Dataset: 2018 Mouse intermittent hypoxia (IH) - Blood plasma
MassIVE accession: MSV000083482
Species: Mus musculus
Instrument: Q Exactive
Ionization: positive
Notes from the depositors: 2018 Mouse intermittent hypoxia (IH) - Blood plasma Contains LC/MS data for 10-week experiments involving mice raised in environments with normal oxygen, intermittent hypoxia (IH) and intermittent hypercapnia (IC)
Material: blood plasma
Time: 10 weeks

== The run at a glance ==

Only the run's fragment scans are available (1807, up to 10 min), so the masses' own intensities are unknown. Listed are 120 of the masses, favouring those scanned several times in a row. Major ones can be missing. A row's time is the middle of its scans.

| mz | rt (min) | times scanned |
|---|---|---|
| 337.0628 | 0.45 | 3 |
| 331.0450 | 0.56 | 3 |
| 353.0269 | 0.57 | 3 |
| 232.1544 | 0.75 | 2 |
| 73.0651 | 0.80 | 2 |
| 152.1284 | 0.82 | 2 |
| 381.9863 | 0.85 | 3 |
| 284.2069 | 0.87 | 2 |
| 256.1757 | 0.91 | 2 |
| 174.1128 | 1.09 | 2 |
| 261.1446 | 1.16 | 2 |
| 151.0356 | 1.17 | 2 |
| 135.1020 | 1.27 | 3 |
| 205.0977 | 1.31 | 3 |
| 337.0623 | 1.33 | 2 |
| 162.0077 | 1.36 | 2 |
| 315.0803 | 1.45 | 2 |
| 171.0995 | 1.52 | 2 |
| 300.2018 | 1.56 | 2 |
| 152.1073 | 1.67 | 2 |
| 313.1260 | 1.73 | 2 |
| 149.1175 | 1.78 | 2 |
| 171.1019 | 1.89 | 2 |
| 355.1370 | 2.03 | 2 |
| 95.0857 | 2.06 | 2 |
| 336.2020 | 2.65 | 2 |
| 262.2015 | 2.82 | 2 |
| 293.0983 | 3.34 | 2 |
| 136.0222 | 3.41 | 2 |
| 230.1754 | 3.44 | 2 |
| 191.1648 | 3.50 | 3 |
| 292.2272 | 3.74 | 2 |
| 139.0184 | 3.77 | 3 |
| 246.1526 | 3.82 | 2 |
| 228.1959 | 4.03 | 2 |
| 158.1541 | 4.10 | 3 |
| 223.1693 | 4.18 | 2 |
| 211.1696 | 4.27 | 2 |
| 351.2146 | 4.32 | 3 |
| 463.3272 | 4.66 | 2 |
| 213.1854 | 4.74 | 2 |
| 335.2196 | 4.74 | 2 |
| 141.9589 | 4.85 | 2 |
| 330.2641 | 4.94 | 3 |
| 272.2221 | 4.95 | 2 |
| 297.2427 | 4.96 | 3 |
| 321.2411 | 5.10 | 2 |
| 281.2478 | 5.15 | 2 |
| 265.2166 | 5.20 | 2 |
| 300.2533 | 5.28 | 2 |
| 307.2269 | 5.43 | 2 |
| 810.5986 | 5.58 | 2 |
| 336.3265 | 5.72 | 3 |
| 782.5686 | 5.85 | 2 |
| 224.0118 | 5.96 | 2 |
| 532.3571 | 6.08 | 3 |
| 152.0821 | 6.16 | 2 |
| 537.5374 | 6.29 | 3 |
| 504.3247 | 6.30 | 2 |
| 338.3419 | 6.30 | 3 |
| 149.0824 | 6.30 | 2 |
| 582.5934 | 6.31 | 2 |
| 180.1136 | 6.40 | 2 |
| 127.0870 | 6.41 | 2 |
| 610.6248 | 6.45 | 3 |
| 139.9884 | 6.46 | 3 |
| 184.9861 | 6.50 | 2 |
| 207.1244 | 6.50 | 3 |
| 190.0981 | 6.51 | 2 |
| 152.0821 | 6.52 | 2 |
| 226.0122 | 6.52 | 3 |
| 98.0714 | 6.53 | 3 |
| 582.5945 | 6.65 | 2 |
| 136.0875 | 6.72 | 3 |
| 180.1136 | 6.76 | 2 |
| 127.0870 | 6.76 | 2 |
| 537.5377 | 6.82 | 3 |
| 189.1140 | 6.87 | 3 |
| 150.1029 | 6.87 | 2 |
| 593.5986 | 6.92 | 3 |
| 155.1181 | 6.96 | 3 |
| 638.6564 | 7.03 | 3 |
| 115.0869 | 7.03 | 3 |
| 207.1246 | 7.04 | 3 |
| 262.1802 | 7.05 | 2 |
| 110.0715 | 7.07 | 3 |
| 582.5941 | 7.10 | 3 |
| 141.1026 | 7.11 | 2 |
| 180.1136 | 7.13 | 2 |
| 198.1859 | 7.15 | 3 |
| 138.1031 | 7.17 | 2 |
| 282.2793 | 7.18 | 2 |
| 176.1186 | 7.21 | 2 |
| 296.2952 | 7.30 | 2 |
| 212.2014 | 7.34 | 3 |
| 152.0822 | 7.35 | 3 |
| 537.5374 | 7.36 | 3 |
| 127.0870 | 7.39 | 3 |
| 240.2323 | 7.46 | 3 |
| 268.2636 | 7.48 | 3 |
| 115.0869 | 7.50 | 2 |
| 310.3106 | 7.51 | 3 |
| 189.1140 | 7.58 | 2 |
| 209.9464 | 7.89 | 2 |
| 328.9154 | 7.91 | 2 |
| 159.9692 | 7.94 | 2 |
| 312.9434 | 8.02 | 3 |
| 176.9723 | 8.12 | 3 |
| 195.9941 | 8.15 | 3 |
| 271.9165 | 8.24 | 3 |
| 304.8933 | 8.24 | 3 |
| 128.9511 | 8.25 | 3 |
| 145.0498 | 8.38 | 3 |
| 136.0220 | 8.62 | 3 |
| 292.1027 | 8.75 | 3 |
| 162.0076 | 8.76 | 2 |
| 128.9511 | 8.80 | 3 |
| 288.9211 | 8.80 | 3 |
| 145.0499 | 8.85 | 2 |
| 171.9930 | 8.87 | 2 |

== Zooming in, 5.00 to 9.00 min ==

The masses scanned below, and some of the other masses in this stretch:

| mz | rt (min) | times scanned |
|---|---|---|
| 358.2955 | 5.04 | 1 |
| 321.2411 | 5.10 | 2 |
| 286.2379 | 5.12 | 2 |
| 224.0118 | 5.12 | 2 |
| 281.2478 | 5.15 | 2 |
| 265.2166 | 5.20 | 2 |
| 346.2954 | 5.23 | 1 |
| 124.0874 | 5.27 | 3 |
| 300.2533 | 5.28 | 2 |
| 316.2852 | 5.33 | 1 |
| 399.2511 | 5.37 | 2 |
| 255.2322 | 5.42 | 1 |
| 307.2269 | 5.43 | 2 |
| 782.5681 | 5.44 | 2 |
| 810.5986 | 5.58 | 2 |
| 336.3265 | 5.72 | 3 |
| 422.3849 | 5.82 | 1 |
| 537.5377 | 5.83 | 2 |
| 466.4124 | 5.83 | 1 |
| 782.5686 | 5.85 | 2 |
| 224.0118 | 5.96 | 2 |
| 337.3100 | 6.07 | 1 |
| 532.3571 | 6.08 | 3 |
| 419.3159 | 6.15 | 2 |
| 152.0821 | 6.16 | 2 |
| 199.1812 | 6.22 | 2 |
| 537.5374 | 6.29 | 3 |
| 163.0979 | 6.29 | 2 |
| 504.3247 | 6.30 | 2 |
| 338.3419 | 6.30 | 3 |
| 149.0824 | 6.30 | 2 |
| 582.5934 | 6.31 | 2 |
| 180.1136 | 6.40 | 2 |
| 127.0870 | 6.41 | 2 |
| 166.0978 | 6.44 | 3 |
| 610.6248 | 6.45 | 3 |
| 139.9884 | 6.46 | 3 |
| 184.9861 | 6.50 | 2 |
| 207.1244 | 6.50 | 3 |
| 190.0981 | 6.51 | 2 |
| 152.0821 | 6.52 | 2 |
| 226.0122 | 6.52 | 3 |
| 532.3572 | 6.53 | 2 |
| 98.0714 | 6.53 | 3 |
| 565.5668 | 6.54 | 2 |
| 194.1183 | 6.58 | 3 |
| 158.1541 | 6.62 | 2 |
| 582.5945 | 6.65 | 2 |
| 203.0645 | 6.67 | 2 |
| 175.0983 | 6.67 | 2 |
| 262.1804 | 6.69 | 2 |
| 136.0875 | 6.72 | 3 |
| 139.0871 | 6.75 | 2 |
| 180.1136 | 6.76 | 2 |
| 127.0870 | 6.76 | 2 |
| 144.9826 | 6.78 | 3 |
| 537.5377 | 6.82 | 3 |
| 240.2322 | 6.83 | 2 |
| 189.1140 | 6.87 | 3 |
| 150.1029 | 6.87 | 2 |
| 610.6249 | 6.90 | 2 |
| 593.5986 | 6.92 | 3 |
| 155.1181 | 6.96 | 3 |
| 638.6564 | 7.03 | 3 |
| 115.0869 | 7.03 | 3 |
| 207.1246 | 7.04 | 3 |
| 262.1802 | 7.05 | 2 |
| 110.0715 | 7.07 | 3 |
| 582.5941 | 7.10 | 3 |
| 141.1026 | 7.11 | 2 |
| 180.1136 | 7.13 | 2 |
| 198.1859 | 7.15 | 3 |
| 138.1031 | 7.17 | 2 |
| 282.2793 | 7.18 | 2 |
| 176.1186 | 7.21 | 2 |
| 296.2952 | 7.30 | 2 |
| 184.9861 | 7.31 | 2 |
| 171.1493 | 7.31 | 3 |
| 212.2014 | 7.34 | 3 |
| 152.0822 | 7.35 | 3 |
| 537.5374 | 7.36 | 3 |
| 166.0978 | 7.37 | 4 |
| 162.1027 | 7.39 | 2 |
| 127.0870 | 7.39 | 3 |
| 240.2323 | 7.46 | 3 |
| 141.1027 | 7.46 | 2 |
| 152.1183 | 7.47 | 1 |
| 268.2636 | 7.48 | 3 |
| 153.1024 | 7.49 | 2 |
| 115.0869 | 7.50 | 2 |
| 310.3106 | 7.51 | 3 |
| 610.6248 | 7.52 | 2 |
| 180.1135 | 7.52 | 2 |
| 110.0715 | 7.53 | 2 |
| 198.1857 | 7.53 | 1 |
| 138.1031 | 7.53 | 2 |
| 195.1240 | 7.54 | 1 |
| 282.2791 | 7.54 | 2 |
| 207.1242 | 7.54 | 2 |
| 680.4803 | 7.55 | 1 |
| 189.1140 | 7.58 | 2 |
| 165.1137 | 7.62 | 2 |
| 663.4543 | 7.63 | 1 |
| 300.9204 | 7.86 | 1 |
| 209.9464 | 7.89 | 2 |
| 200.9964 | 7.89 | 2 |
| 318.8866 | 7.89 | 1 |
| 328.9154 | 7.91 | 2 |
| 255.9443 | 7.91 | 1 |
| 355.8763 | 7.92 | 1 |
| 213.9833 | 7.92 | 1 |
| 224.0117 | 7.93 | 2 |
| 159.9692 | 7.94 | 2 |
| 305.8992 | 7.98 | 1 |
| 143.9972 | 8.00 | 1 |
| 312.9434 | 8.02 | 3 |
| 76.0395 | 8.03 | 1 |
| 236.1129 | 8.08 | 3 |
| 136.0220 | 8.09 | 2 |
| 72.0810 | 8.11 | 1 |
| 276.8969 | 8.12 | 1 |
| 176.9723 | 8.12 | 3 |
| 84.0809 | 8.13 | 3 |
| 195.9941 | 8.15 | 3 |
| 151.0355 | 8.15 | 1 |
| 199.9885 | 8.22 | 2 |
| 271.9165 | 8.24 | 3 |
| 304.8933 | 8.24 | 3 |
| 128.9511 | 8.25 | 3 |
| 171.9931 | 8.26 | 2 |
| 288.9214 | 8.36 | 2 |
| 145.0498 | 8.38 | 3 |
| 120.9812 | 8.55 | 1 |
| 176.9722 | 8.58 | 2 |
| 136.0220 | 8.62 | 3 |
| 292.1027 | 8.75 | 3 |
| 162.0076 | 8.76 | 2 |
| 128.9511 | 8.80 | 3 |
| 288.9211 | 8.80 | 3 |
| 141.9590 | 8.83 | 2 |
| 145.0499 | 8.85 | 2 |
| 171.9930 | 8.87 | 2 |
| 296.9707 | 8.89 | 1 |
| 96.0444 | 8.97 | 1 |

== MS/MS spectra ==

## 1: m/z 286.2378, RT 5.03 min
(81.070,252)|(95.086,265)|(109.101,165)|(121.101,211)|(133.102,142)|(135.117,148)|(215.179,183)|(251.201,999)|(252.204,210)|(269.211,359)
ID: Composition C16H32NO3+; not identified further. Estimated probability 1.00.
Peak assignments:
- 81.070 C6H9+
- 95.086 C7H11+
- 109.101 C8H13+
- 121.101 C9H13+
- 133.102 C10H13+
- 135.117 C10H15+
- 215.179 C16H23+
- 251.201 C16H27O2+
- 269.211 C16H29O3+

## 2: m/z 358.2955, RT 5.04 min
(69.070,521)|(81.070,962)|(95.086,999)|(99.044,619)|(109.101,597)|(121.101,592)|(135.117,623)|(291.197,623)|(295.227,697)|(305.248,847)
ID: Tentative composition C20H40NO4+. Estimated probability 0.81.
Peak assignments:
- 69.070 C5H9+
- 81.070 C6H9+
- 95.086 C7H11+
- 99.044 C5H7O2+
- 109.101 C8H13+
- 121.101 C9H13+
- 135.117 C10H15+
- 295.227 C18H31O3+
- 305.248 C20H33O2+

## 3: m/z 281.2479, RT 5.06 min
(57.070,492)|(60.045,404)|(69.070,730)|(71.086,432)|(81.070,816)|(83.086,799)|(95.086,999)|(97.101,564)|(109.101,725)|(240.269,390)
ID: Composition C18H33O2+; not identified further. Estimated probability 1.00.
Peak assignments:
- 57.070 C4H9+
- 69.070 C5H9+
- 71.086 C5H11+
- 81.070 C6H9+
- 83.086 C6H11+
- 95.086 C7H11+
- 97.101 C7H13+
- 109.101 C8H13+

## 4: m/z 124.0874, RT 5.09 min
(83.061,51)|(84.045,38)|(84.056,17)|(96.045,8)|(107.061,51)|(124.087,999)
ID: Composition C6H10N3+; not identified further. Estimated probability 1.00.
Peak assignments:
- 83.061 C4H7N2+
- 84.056 C3H6N3+
- 107.061 C6H7N2+
- 124.087 precursor

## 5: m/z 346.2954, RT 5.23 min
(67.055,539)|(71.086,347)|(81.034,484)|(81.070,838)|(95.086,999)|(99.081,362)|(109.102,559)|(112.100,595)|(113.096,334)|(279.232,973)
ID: Likely formula C19H36O4 ([M+NH4]+, ion C19H40NO4+). Estimated probability 0.76.
Peak assignments:
- 67.055 C5H7+
- 71.086 C5H11+
- 81.034 C5H5O+
- 81.070 C6H9+
- 95.086 C7H11+
- 99.081 C6H11O+
- 109.102 C8H13+
- 113.096 C7H13O+
- 279.232 C18H31O2+

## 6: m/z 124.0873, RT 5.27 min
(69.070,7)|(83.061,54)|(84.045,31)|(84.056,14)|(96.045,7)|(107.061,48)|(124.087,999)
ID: Composition C6H10N3+; not identified further. Estimated probability 1.00.
Peak assignments:
- 69.070 C5H9+
- 83.061 C4H7N2+
- 84.056 C3H6N3+
- 107.061 C6H7N2+
- 124.087 precursor

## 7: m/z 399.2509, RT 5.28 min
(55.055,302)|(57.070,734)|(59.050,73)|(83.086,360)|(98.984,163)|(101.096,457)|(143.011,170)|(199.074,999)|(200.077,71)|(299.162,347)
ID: C18H39O7P, seen as [M+H]+; assigned to Tri(butoxyethyl)phosphate, CCCCOCCOP(=O)(OCCOCCCC)OCCOCCCC. Estimated probability 0.97.
Peak assignments:
- 55.055 C4H7+
- 57.070 C4H9+ (piece *CCCC)
- 59.050 C3H7O+
- 83.086 C6H11+
- 98.984 H4O4P+
- 101.096 C6H13O+ (piece *CCOCCCC)
- 143.011 C2H8O5P+
- 199.074 C6H16O5P+
- 299.162 C12H28O6P+ (piece *OP(=O)(OCCOCCCC)OCCOCCCC)
Candidates for C18H39O7P [M+H]+, with the chance of each:
- Tri(butoxyethyl)phosphate, CCCCOCCOP(=O)(OCCOCCCC)OCCOCCCC (0.97)
- other (0.03)

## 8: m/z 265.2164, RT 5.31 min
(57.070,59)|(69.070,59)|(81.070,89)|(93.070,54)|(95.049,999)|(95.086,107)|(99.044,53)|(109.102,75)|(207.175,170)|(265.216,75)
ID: Composition C17H29O2+; not identified further. Estimated probability 0.99.
Peak assignments:
- 57.070 C4H9+
- 69.070 C5H9+
- 81.070 C6H9+
- 93.070 C7H9+
- 95.049 C6H7O+
- 95.086 C7H11+
- 99.044 C5H7O2+
- 109.102 C8H13+
- 207.175 C14H23O+
- 265.216 precursor

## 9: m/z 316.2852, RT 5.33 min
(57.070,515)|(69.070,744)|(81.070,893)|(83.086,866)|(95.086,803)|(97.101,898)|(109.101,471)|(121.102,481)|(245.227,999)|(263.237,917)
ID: Likely formula C18H34O3 ([M+NH4]+, ion C18H38NO3+). Estimated probability 0.78.
Peak assignments:
- 57.070 C4H9+
- 69.070 C5H9+
- 81.070 C6H9+
- 83.086 C6H11+
- 95.086 C7H11+
- 97.101 C7H13+
- 109.101 C8H13+
- 121.102 C9H13+
- 245.227 C18H29+
- 263.237 C18H31O+

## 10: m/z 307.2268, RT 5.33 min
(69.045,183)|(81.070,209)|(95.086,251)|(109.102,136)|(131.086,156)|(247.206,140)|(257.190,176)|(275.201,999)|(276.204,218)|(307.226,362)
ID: Composition C19H31O3+; not identified further. Estimated probability 1.00.
Peak assignments:
- 81.070 C6H9+
- 95.086 C7H11+
- 109.102 C8H13+
- 131.086 C10H11+
- 247.206 C17H27O+
- 257.190 C18H25O+
- 275.201 C18H27O2+
- 307.226 precursor
Candidates for C19H30O3 [M+H]+, with the chance of each:
- CCC=CCC1=C(CCCCCCCC(=O)OC)CCC1=O (in silico) (0.08)
- CCCCC=CC1=C(CCCCCCC(=O)OC)C(=O)CC1 (0.05)
- CCCC=CC1=C(CCCCCCCC(=O)OC)C(=O)CC1 (0.05)
- other (0.82)

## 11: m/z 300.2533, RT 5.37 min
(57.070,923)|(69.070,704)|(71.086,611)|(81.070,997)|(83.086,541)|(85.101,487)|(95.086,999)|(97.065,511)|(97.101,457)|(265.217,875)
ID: Composition C17H34NO3+; not identified further. Estimated probability 0.99.
Peak assignments:
- 57.070 C4H9+
- 69.070 C5H9+
- 71.086 C5H11+
- 81.070 C6H9+
- 83.086 C6H11+
- 85.101 C6H13+
- 95.086 C7H11+
- 97.065 C6H9O+
- 97.101 C7H13+
- 265.217 C17H29O2+

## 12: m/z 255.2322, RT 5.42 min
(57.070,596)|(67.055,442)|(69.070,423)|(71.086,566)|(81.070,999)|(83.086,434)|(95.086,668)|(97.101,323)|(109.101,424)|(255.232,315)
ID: Composition C16H31O2+; not identified further. Estimated probability 1.00.
Peak assignments:
- 57.070 C4H9+
- 67.055 C5H7+
- 69.070 C5H9+
- 71.086 C5H11+
- 81.070 C6H9+
- 83.086 C6H11+
- 95.086 C7H11+
- 97.101 C7H13+
- 109.101 C8H13+
- 255.232 precursor

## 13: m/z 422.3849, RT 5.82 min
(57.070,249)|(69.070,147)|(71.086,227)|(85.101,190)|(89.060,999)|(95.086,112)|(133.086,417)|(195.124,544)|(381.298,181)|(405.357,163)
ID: Tentatively 2-[2-[2-(2-pentadecoxyethoxy)ethoxy]ethoxy]ethanol, CCCCCCCCCCCCCCCOCCOCCOCCOCCO or a related isomer (C23H48O5, [M+NH4]+). Estimated probability 0.68.
Peak assignments:
- 57.070 C4H9+
- 69.070 C5H9+
- 71.086 C5H11+
- 85.101 C6H13+
- 95.086 C7H11+
- 195.124 C8H19O5+
- 405.357 C23H49O5+

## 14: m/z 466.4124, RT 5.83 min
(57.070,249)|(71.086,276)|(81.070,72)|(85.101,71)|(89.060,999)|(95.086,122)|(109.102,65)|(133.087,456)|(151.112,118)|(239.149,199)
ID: Tentatively CCCCCCCCCCCCCCCOCCOCCOCCOCCOCCO or a related isomer (C25H52O6, [M+NH4]+). Estimated probability 0.55.
Peak assignments:
- 57.070 C4H9+
- 71.086 C5H11+
- 81.070 C6H9+
- 85.101 C6H13+
- 95.086 C7H11+
- 109.102 C8H13+
- 151.112 C10H15O+
- 239.149 C10H23O6+

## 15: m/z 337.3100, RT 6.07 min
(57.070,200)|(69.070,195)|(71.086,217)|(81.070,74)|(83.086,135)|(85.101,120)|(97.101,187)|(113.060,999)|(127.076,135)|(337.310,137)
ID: Likely formula C22H40O2 ([M+H]+, ion C22H41O2+). Estimated probability 0.74.
Peak assignments:
- 57.070 C4H9+
- 69.070 C5H9+
- 71.086 C5H11+
- 81.070 C6H9+
- 83.086 C6H11+
- 85.101 C6H13+
- 97.101 C7H13+
- 113.060 C6H9O2+
- 127.076 C7H11O2+
- 337.310 precursor

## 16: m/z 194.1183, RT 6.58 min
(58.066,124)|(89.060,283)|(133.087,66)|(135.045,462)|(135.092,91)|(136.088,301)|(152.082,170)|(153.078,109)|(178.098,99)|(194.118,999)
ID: Tentative composition C11H16NO2+. This scan alone may not settle the call.

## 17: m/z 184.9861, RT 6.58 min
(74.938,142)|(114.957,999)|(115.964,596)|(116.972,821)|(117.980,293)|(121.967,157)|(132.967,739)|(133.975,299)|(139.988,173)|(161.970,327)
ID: Reads as inorganic or metal-containing ion. Estimated probability 0.80.

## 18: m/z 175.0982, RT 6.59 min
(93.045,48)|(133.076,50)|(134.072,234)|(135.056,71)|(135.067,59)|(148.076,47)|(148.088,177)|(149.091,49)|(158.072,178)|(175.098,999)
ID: Composition C9H11N4+; not identified further. This scan alone may not settle the call. Estimated probability 0.97.
Peak assignments:
- 93.045 C5H5N2+
- 133.076 C8H9N2+
- 134.072 C7H8N3+
- 135.067 C6H7N4+
- 148.076 C7H8N4+•
- 148.088 C8H10N3+
- 158.072 C9H8N3+
- 175.098 precursor

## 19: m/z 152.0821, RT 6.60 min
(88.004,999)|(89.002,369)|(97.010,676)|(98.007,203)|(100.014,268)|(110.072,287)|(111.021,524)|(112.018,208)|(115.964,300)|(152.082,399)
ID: Tentative composition C7H10N3O+. This scan alone may not settle the call. Some main peaks are unassigned, so the spectrum may be mixed.

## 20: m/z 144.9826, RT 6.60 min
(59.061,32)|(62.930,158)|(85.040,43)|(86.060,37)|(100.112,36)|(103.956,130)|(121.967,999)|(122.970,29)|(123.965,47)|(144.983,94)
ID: Reads as inorganic or metal-containing ion. Estimated probability 0.80.

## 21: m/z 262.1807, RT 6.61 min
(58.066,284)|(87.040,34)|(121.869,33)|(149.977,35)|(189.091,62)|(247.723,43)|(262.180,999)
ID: Likely formula C16H23NO2 ([M+H]+, ion C16H24NO2+). Estimated probability 0.80.
Peak assignments:
- 58.066 C3H8N+
- 189.091 C12H13O2+
- 262.180 precursor
Candidates for C16H25NO3 [M+H-H2O]+, with the chance of each:
- Axomadol, COc1cccc(C2(O)CC(O)CCC2CN(C)C)c1 (0.13)
- other (0.87)

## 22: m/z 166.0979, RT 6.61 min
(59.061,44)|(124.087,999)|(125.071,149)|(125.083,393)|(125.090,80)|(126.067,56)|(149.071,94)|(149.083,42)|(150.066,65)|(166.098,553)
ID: Likely formula C8H11N3O ([M+H]+, ion C8H12N3O+). Estimated probability 0.88.
Peak assignments:
- 59.061 C2H7N2+
- 124.087 C6H10N3+
- 125.071 C6H9N2O+
- 126.067 C5H8N3O+
- 149.071 C8H9N2O+
- 150.066 C7H8N3O+
- 166.098 precursor
Candidates for C8H11N3O [M+H]+, with the chance of each:
- N-(2,5-dimethylpyrimidin-4-yl)acetamide, CC(=O)Nc1nc(C)ncc1C (in silico) (0.09)
- CC(=O)Nc1cnc(C)nc1C (in silico) (0.04)
- CC(=O)Nc1nc(C)cnc1C (in silico) (0.04)
- other (0.83)

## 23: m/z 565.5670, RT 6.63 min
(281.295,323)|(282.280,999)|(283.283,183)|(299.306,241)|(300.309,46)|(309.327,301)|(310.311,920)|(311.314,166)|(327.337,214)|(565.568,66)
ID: [M+H]+ of C36H72N2O2; probably N-[2-(hexadecanoylamino)ethyl]octadecanamide, CCCCCCCCCCCCCCCCCC(=O)NCCNC(=O)CCCCCCCCCCCCCCC or a near isomer. Estimated probability 0.73.
Peak assignments:
- 281.295 C18H37N2+
- 282.280 C18H36NO+
- 299.306 C18H39N2O+
- 309.327 C20H41N2+
- 310.311 C20H40NO+
- 327.337 C20H43N2O+
- 565.568 precursor

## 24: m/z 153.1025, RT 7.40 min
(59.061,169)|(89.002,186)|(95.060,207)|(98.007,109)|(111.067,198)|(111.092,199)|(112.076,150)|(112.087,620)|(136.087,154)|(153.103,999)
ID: Tentative composition C8H13N2O+.

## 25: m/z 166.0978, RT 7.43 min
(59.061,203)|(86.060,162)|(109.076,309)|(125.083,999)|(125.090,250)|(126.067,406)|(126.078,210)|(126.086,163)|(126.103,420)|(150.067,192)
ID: Likely formula C8H11N3O ([M+H]+, ion C8H12N3O+). This scan alone may not settle the call. Estimated probability 0.84.
Peak assignments:
- 59.061 C2H7N2+
- 86.060 C4H8NO+
- 109.076 C6H9N2+
- 126.067 C5H8N3O+
- 150.067 C7H8N3O+
Candidates for C8H11N3O [M+H]+, with the chance of each:
- N-(2,5-dimethylpyrimidin-4-yl)acetamide, CC(=O)Nc1nc(C)ncc1C (in silico) (0.08)
- CC(=O)Nc1cnc(C)nc1C (in silico) (0.04)
- CC(=O)Nc1nc(C)cnc1C (in silico) (0.03)
- other (0.85)

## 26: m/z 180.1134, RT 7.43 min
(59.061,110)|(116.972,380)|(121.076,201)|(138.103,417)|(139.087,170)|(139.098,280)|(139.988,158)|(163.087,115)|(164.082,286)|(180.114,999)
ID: Composition C9H14N3O+; not identified further. This scan alone may not settle the call. Estimated probability 0.97.
Peak assignments:
- 59.061 C2H7N2+
- 121.076 C7H9N2+
- 138.103 C7H12N3+
- 139.087 C7H11N2O+
- 163.087 C9H11N2O+
- 164.082 C8H10N3O+
- 180.114 precursor

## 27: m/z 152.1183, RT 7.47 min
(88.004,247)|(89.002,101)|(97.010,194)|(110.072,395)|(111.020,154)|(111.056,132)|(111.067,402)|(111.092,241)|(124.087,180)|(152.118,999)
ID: Tentative composition C8H14N3+.

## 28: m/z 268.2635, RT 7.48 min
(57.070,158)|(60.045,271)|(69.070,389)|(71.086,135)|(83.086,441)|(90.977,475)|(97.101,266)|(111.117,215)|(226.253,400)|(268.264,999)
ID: Tentative composition C17H34NO+. Estimated probability 0.80.
Peak assignments:
- 57.070 C4H9+
- 60.045 C2H6NO+
- 69.070 C5H9+
- 71.086 C5H11+
- 83.086 C6H11+
- 97.101 C7H13+
- 111.117 C8H15+
- 226.253 C15H32N+
- 268.264 precursor
Candidates for C17H33NO [M+H]+, with the chance of each:
- N-[(E)-pentadec-2-enyl]acetamide, CCCCCCCCCCCCC=CCNC(C)=O (0.37)
- other (0.63)

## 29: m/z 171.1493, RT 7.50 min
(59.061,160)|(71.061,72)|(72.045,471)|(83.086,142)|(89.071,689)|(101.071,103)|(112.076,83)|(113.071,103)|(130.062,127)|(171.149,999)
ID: Likely formula C9H18N2O ([M+H]+, ion C9H19N2O+). Estimated probability 0.84.
Peak assignments:
- 59.061 C2H7N2+
- 71.061 C3H7N2+
- 72.045 C3H6NO+
- 83.086 C6H11+
- 89.071 C3H9N2O+
- 101.071 C4H9N2O+
- 112.076 C6H10NO+
- 113.071 C5H9N2O+
- 171.149 precursor
Candidates for C9H18N2O [M+H]+, with the chance of each:
- 3-Cyclohexyl-1,1-dimethylurea, CN(C)C(=O)NC1CCCCC1 (0.22)
- other (0.78)

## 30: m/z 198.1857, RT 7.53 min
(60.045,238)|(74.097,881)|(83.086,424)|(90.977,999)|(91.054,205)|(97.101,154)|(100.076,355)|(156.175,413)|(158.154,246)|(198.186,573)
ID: Tentative composition C12H24NO+. Estimated probability 0.58.
Peak assignments:
- 60.045 C2H6NO+
- 74.097 C4H12N+
- 83.086 C6H11+
- 91.054 C7H7+
- 97.101 C7H13+
- 100.076 C5H10NO+
- 156.175 C10H22N+
- 158.154 C9H20NO+
- 198.186 precursor

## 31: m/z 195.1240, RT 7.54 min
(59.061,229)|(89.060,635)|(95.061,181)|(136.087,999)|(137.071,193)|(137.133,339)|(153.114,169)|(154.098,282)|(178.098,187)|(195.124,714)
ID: Tentative composition C9H15N4O+. Another ion of the same compound would help confirm this. Estimated probability 0.88.
Peak assignments:
- 59.061 C2H7N2+
- 95.061 C5H7N2+
- 136.087 C7H10N3+
- 137.071 C7H9N2O+
- 153.114 C7H13N4+
- 154.098 C7H12N3O+
- 178.098 C9H12N3O+
- 195.124 precursor

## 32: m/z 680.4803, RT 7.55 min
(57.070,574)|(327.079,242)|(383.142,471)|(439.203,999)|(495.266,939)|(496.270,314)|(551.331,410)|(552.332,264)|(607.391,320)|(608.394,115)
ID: Likely formula C42H63O4P ([M+NH4]+, ion C42H67NO4P+). Estimated probability 0.94. Likely class: Organic phosphoric acids and derivatives.
Peak assignments:
- 57.070 C4H9+
- 327.079 C18H16O4P+
- 383.142 C22H24O4P+
- 439.203 C26H32O4P+
- 495.266 C30H40O4P+
- 551.331 C34H48O4P+
- 607.391 C38H56O4P+

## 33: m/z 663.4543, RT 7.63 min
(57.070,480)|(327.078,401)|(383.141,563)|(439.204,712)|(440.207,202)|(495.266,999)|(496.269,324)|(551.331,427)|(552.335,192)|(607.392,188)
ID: Appears at about the same time as scan 32, and together they fit one molecule, C42H63O4P, as [M+NH4]+ there and [M+H]+ here. [M+H]+ of C42H63O4P. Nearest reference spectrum Tris(2,4-di-tert-butylphenyl)phosphate, C(C)(C)(C)c1cc(C(C)(C)C)ccc1OP(=O)(Oc1ccc(C(C)(C)C)cc1C(C)(C)C)Oc1ccc(C(C)(C)C)cc1C(C)(C)C; the fit is partial, so an isomer is as likely.
Peak assignments:
- 327.078 C18H16O4P+
- 383.141 C22H24O4P+
- 439.204 C26H32O4P+
- 495.266 C30H40O4P+
- 551.331 C34H48O4P+
- 607.392 C38H56O4P+

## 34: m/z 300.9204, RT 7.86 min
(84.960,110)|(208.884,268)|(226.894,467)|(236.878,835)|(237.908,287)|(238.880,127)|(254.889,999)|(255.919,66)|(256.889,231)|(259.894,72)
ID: Reads as inorganic or metal-containing ion. Estimated probability 0.80.

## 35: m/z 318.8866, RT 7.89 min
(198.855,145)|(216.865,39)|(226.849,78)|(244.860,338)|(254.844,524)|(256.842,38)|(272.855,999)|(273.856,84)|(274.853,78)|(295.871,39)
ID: Reads as inorganic or metal-containing ion. Estimated probability 0.80.

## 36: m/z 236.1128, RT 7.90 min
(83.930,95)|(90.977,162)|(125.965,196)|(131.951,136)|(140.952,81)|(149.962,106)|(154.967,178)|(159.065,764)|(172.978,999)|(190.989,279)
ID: Composition C9H18NO6+; not identified further. Some main peaks are unassigned, so the spectrum may be mixed.

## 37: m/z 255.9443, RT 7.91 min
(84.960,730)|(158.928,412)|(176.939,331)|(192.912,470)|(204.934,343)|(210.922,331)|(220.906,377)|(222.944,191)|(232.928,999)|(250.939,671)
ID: Reads as inorganic or metal-containing ion. Estimated probability 0.80.

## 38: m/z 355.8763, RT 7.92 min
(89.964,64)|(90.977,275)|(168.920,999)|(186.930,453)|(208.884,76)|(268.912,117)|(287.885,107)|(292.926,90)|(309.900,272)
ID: Reads as inorganic or metal-containing ion. Estimated probability 0.80.

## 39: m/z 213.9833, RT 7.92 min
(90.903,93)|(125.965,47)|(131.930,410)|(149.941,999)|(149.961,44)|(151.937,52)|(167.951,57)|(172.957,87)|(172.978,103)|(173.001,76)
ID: Reads as inorganic or metal-containing ion. Estimated probability 0.80.

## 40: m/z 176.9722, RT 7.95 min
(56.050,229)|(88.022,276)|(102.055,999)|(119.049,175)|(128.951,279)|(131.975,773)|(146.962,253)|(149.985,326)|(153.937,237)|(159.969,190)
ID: Reads as inorganic or metal-containing ion. Estimated probability 0.80.

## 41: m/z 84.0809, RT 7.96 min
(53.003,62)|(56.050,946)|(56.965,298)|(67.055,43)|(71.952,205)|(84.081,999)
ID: Likely formula C5H9N ([M+H]+, ion C5H10N+). This scan alone may not settle the call. Estimated probability 0.89.
Peak assignments:
- 56.050 C3H6N+
- 67.055 C5H7+
- 84.081 precursor
Candidates for C5H9N [M+H]+, with the chance of each:
- Pentanenitrile, CCCCC#N (0.31)
- 2-Methylbutyronitrile, CCC(C)C#N (0.05)
- 1-methyl-1-azaspiro[2.2]pentane, CN1CC12CC2 (0.03)
- other (0.61)

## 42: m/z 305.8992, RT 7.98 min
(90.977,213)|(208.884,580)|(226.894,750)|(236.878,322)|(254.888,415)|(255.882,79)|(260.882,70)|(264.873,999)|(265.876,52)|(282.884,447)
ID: Reads as inorganic or metal-containing ion. Estimated probability 0.80.

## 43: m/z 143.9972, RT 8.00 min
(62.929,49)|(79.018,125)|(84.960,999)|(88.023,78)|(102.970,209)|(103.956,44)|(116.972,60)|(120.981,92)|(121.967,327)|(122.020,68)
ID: Reads as inorganic or metal-containing ion. Estimated probability 0.80.

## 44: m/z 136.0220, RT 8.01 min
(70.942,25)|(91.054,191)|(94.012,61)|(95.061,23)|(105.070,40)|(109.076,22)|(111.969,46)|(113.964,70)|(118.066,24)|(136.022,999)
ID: Tentative composition C7H6NS+. The call may need more than this one scan.

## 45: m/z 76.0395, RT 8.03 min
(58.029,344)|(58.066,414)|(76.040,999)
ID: Likely formula C2H5NO2 ([M+H]+, ion C2H6NO2+).

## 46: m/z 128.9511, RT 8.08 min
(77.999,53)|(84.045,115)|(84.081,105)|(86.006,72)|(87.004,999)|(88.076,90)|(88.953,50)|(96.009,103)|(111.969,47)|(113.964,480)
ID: No formula scored well. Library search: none.

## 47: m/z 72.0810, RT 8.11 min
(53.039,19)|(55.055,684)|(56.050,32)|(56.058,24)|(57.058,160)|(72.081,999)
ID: Composition C4H10N+; not identified further. Estimated probability 1.00.
Peak assignments:
- 55.055 C4H7+
- 56.050 C3H6N+
- 72.081 precursor

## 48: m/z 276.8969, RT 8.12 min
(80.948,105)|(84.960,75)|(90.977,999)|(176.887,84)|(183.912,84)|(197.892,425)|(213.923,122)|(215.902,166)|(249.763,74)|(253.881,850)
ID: Reads as inorganic or metal-containing ion. This scan alone may not settle the call. Estimated probability 0.78.

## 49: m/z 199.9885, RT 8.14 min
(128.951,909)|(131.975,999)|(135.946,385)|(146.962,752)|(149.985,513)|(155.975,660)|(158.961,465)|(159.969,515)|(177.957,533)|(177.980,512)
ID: Reads as inorganic or metal-containing ion. Estimated probability 0.80.

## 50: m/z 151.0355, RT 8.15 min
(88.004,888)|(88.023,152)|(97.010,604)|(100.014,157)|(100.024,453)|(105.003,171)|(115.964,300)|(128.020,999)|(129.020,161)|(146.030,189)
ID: Reads as magnesium adduct ion (MgC5H7N2O2+). This scan alone may not settle the call. Estimated probability 0.80.

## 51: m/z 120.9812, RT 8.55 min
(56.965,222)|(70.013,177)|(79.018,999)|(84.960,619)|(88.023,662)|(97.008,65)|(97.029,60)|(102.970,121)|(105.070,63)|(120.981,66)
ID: Mass differences fit H2O to 102.970, 2 H2O to 84.960, CH2O2 + H2O to 56.965. No formula scored well. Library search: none.

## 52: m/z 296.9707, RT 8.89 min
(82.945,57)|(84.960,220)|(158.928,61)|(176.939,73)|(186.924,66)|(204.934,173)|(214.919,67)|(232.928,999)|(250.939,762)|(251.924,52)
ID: Reads as inorganic or metal-containing ion. Estimated probability 0.80.

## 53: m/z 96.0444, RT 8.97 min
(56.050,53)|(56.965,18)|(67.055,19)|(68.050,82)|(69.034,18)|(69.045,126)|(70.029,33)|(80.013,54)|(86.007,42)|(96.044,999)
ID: Likely formula C5H5NO ([M+H]+, ion C5H6NO+). Estimated probability 0.80.
Peak assignments:
- 68.050 C4H6N+
- 69.034 C4H5O+
- 70.029 C3H4NO+
- 80.013 C4H2NO+
- 96.044 precursor
Candidates for C5H5NO [M+H]+, with the chance of each:
- 4-Pyridinol, O=c1cc[nH]cc1 (0.36)
- 3-hydroxypyridine, Oc1cccnc1 (0.06)
- pyran-4-imine, N=c1ccocc1 (0.04)
- other (0.54)

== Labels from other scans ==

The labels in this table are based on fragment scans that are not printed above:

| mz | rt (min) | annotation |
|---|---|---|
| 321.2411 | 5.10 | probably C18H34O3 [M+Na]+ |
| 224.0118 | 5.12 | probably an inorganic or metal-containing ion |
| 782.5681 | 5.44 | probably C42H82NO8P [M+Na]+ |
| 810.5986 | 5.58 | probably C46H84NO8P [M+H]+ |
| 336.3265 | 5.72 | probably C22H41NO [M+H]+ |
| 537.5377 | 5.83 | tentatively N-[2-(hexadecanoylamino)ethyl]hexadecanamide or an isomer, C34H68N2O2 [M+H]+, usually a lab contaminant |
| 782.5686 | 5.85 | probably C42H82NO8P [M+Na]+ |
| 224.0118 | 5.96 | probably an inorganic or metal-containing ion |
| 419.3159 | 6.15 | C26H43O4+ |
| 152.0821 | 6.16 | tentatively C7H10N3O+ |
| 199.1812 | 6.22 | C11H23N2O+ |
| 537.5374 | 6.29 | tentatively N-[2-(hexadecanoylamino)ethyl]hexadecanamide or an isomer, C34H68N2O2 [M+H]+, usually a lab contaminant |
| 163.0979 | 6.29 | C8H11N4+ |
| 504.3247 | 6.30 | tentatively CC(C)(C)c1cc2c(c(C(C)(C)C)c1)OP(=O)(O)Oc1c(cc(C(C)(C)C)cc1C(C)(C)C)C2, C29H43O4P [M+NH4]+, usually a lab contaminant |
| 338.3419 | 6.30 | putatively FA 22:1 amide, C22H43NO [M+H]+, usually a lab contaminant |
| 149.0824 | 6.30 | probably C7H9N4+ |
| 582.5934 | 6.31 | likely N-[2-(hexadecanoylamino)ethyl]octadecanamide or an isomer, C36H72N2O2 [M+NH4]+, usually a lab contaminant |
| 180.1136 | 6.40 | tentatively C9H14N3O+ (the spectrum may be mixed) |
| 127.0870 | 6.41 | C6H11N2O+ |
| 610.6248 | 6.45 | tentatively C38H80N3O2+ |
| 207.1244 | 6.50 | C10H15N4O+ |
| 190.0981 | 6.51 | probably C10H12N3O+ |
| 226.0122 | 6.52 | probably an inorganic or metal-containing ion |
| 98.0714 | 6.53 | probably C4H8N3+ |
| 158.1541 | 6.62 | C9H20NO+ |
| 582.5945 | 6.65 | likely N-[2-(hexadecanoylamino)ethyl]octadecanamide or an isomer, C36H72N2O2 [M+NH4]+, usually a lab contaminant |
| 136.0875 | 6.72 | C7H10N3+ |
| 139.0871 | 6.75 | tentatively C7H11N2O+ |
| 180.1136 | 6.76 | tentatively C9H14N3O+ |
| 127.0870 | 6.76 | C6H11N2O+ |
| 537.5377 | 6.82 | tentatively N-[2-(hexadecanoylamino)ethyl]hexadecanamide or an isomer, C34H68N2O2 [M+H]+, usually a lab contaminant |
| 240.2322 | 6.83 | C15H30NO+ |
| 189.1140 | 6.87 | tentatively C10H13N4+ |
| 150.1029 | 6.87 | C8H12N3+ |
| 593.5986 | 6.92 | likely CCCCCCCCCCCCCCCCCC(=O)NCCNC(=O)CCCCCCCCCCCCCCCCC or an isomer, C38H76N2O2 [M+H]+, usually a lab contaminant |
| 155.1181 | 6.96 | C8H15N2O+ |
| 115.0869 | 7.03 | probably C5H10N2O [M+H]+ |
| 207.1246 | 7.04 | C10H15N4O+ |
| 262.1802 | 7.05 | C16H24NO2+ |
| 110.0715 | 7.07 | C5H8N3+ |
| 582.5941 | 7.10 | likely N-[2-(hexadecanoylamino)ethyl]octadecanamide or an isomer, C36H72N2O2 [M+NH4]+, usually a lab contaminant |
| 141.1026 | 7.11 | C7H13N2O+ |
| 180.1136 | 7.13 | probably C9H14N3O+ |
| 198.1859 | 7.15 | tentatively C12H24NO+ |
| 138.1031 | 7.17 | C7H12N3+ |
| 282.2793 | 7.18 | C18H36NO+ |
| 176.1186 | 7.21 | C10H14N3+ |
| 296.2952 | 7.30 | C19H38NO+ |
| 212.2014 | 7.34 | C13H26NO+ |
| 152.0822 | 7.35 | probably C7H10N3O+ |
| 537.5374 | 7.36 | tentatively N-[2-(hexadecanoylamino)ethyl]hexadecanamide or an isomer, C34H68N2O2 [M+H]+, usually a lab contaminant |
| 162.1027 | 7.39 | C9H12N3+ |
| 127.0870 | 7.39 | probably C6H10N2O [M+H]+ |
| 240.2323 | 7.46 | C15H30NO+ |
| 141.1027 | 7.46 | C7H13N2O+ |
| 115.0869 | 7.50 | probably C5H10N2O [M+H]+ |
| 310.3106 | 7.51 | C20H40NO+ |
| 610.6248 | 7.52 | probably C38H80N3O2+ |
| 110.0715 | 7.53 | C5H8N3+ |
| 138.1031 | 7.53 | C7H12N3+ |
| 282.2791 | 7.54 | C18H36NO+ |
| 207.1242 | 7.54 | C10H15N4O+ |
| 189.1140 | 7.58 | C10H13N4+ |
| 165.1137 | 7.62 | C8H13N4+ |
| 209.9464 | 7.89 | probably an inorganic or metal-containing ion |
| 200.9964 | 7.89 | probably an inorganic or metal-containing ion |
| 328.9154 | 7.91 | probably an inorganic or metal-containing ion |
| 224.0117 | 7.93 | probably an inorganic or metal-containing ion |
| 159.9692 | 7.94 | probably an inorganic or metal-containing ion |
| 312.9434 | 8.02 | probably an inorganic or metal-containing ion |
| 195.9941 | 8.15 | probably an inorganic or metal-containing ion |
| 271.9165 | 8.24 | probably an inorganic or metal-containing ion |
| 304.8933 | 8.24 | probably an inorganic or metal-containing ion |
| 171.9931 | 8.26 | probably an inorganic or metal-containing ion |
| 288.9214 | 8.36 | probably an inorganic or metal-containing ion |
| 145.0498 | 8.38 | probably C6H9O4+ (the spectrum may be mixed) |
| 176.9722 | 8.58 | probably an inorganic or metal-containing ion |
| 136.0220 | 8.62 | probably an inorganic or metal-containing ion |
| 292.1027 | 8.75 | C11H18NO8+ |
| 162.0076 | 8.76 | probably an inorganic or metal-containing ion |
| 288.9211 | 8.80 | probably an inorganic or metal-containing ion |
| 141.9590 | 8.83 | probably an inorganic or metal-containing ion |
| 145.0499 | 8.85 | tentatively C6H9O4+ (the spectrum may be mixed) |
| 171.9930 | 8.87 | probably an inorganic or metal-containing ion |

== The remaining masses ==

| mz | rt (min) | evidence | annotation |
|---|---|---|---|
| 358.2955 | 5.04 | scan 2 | tentatively C20H40NO4+ |
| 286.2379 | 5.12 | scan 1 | C16H32NO3+ |
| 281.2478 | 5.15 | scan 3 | C18H33O2+ |
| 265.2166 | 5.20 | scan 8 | C17H29O2+ |
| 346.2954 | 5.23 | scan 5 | probably C19H36O4 [M+NH4]+ |
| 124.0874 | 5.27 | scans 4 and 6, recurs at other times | C6H10N3+ (perhaps background, or a peak's tail) |
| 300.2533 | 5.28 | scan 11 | C17H34NO3+ |
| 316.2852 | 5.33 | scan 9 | probably C18H34O3 [M+NH4]+ |
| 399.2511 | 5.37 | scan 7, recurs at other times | Tri(butoxyethyl)phosphate, C18H39O7P [M+H]+, usually a lab contaminant (perhaps background, or a peak's tail) |
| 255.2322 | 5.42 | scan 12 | C16H31O2+ |
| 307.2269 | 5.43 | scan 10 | C19H31O3+ |
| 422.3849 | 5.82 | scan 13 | tentatively 2-[2-[2-(2-pentadecoxyethoxy)ethoxy]ethoxy]ethanol or an isomer, C23H48O5 [M+NH4]+, usually a lab contaminant |
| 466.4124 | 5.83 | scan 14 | tentatively CCCCCCCCCCCCCCCOCCOCCOCCOCCOCCO or an isomer, C25H52O6 [M+NH4]+, usually a lab contaminant |
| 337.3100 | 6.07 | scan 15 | probably C22H40O2 [M+H]+ |
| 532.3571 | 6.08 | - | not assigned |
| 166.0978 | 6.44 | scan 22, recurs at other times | probably C8H11N3O [M+H]+ (perhaps background, or a peak's tail) |
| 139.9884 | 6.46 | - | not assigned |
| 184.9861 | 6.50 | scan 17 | probably an inorganic or metal-containing ion |
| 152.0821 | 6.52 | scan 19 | tentatively C7H10N3O+ (the spectrum may be mixed) |
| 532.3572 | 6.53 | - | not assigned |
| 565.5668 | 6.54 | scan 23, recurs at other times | likely N-[2-(hexadecanoylamino)ethyl]octadecanamide or an isomer, C36H72N2O2 [M+H]+, usually a lab contaminant (perhaps background, or a peak's tail) |
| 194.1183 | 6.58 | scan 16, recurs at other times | tentatively C11H16NO2+ (perhaps background, or a peak's tail) |
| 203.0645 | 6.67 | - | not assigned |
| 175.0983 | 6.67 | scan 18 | probably C9H11N4+ |
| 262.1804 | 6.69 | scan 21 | probably C16H23NO2 [M+H]+ |
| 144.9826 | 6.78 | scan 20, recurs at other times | probably an inorganic or metal-containing ion (perhaps background, or a peak's tail) |
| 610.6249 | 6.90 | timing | probably [M+NH4]+ of the molecule that gives 593.5986 (C38H76N2O2), usually a lab contaminant |
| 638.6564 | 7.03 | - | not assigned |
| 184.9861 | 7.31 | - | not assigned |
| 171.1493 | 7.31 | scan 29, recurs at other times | probably C9H18N2O [M+H]+ (perhaps background, or a peak's tail) |
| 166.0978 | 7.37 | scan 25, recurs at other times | probably C8H11N3O [M+H]+ (perhaps background, or a peak's tail) |
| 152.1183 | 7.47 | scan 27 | tentatively C8H14N3+ |
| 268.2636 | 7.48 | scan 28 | tentatively C17H34NO+ |
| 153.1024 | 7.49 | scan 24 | tentatively C8H13N2O+ |
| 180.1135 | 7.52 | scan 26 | probably C9H14N3O+ |
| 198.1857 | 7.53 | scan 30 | tentatively C12H24NO+ |
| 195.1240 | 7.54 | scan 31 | tentatively C9H15N4O+ |
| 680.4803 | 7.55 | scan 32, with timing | probably [M+NH4]+ of the molecule that gives 663.4543 (tentatively Tris(2,4-di-tert-butylphenyl)phosphate or an isomer), usually a lab contaminant |
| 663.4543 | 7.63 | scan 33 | tentatively Tris(2,4-di-tert-butylphenyl)phosphate or an isomer, C42H63O4P [M+H]+, usually a lab contaminant |
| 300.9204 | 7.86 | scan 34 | probably an inorganic or metal-containing ion |
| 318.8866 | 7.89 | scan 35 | probably an inorganic or metal-containing ion |
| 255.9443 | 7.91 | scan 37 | probably an inorganic or metal-containing ion |
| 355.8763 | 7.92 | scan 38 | probably an inorganic or metal-containing ion |
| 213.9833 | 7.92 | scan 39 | probably an inorganic or metal-containing ion |
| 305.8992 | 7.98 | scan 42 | probably an inorganic or metal-containing ion |
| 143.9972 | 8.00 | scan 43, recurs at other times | probably an inorganic or metal-containing ion (perhaps background, or a peak's tail) |
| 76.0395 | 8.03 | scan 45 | probably C2H5NO2 [M+H]+ |
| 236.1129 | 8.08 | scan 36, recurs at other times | probably C9H18NO6+ (the spectrum may be mixed) (perhaps background, or a peak's tail) |
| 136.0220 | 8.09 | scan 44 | tentatively C7H6NS+ |
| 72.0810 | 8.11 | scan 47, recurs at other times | C4H10N+ (perhaps background, or a peak's tail) |
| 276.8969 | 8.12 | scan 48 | probably an inorganic or metal-containing ion |
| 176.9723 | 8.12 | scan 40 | probably an inorganic or metal-containing ion |
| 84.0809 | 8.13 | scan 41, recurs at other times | probably C5H9N [M+H]+ (perhaps background, or a peak's tail) |
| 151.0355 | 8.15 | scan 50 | probably a magnesium adduct ion |
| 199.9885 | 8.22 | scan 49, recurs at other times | probably an inorganic or metal-containing ion (perhaps background, or a peak's tail) |
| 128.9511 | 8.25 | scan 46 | not assigned |
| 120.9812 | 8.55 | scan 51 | not assigned |
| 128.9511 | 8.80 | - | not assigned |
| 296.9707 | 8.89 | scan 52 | probably an inorganic or metal-containing ion |
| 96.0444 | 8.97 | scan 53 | probably C5H5NO [M+H]+ |

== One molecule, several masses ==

- At 6.92 min, 2 masses probably come from one molecule, likely CCCCCCCCCCCCCCCCCC(=O)NCCNC(=O)CCCCCCCCCCCCCCCCC or an isomer (C38H76N2O2), usually a lab contaminant: 593.5986 [M+H]+ and 610.6249 [M+NH4]+.
- At 7.63 min, 2 masses probably come from one molecule, tentatively Tris(2,4-di-tert-butylphenyl)phosphate or an isomer (C42H63O4P), usually a lab contaminant: 663.4543 [M+H]+ and 680.4803 [M+NH4]+.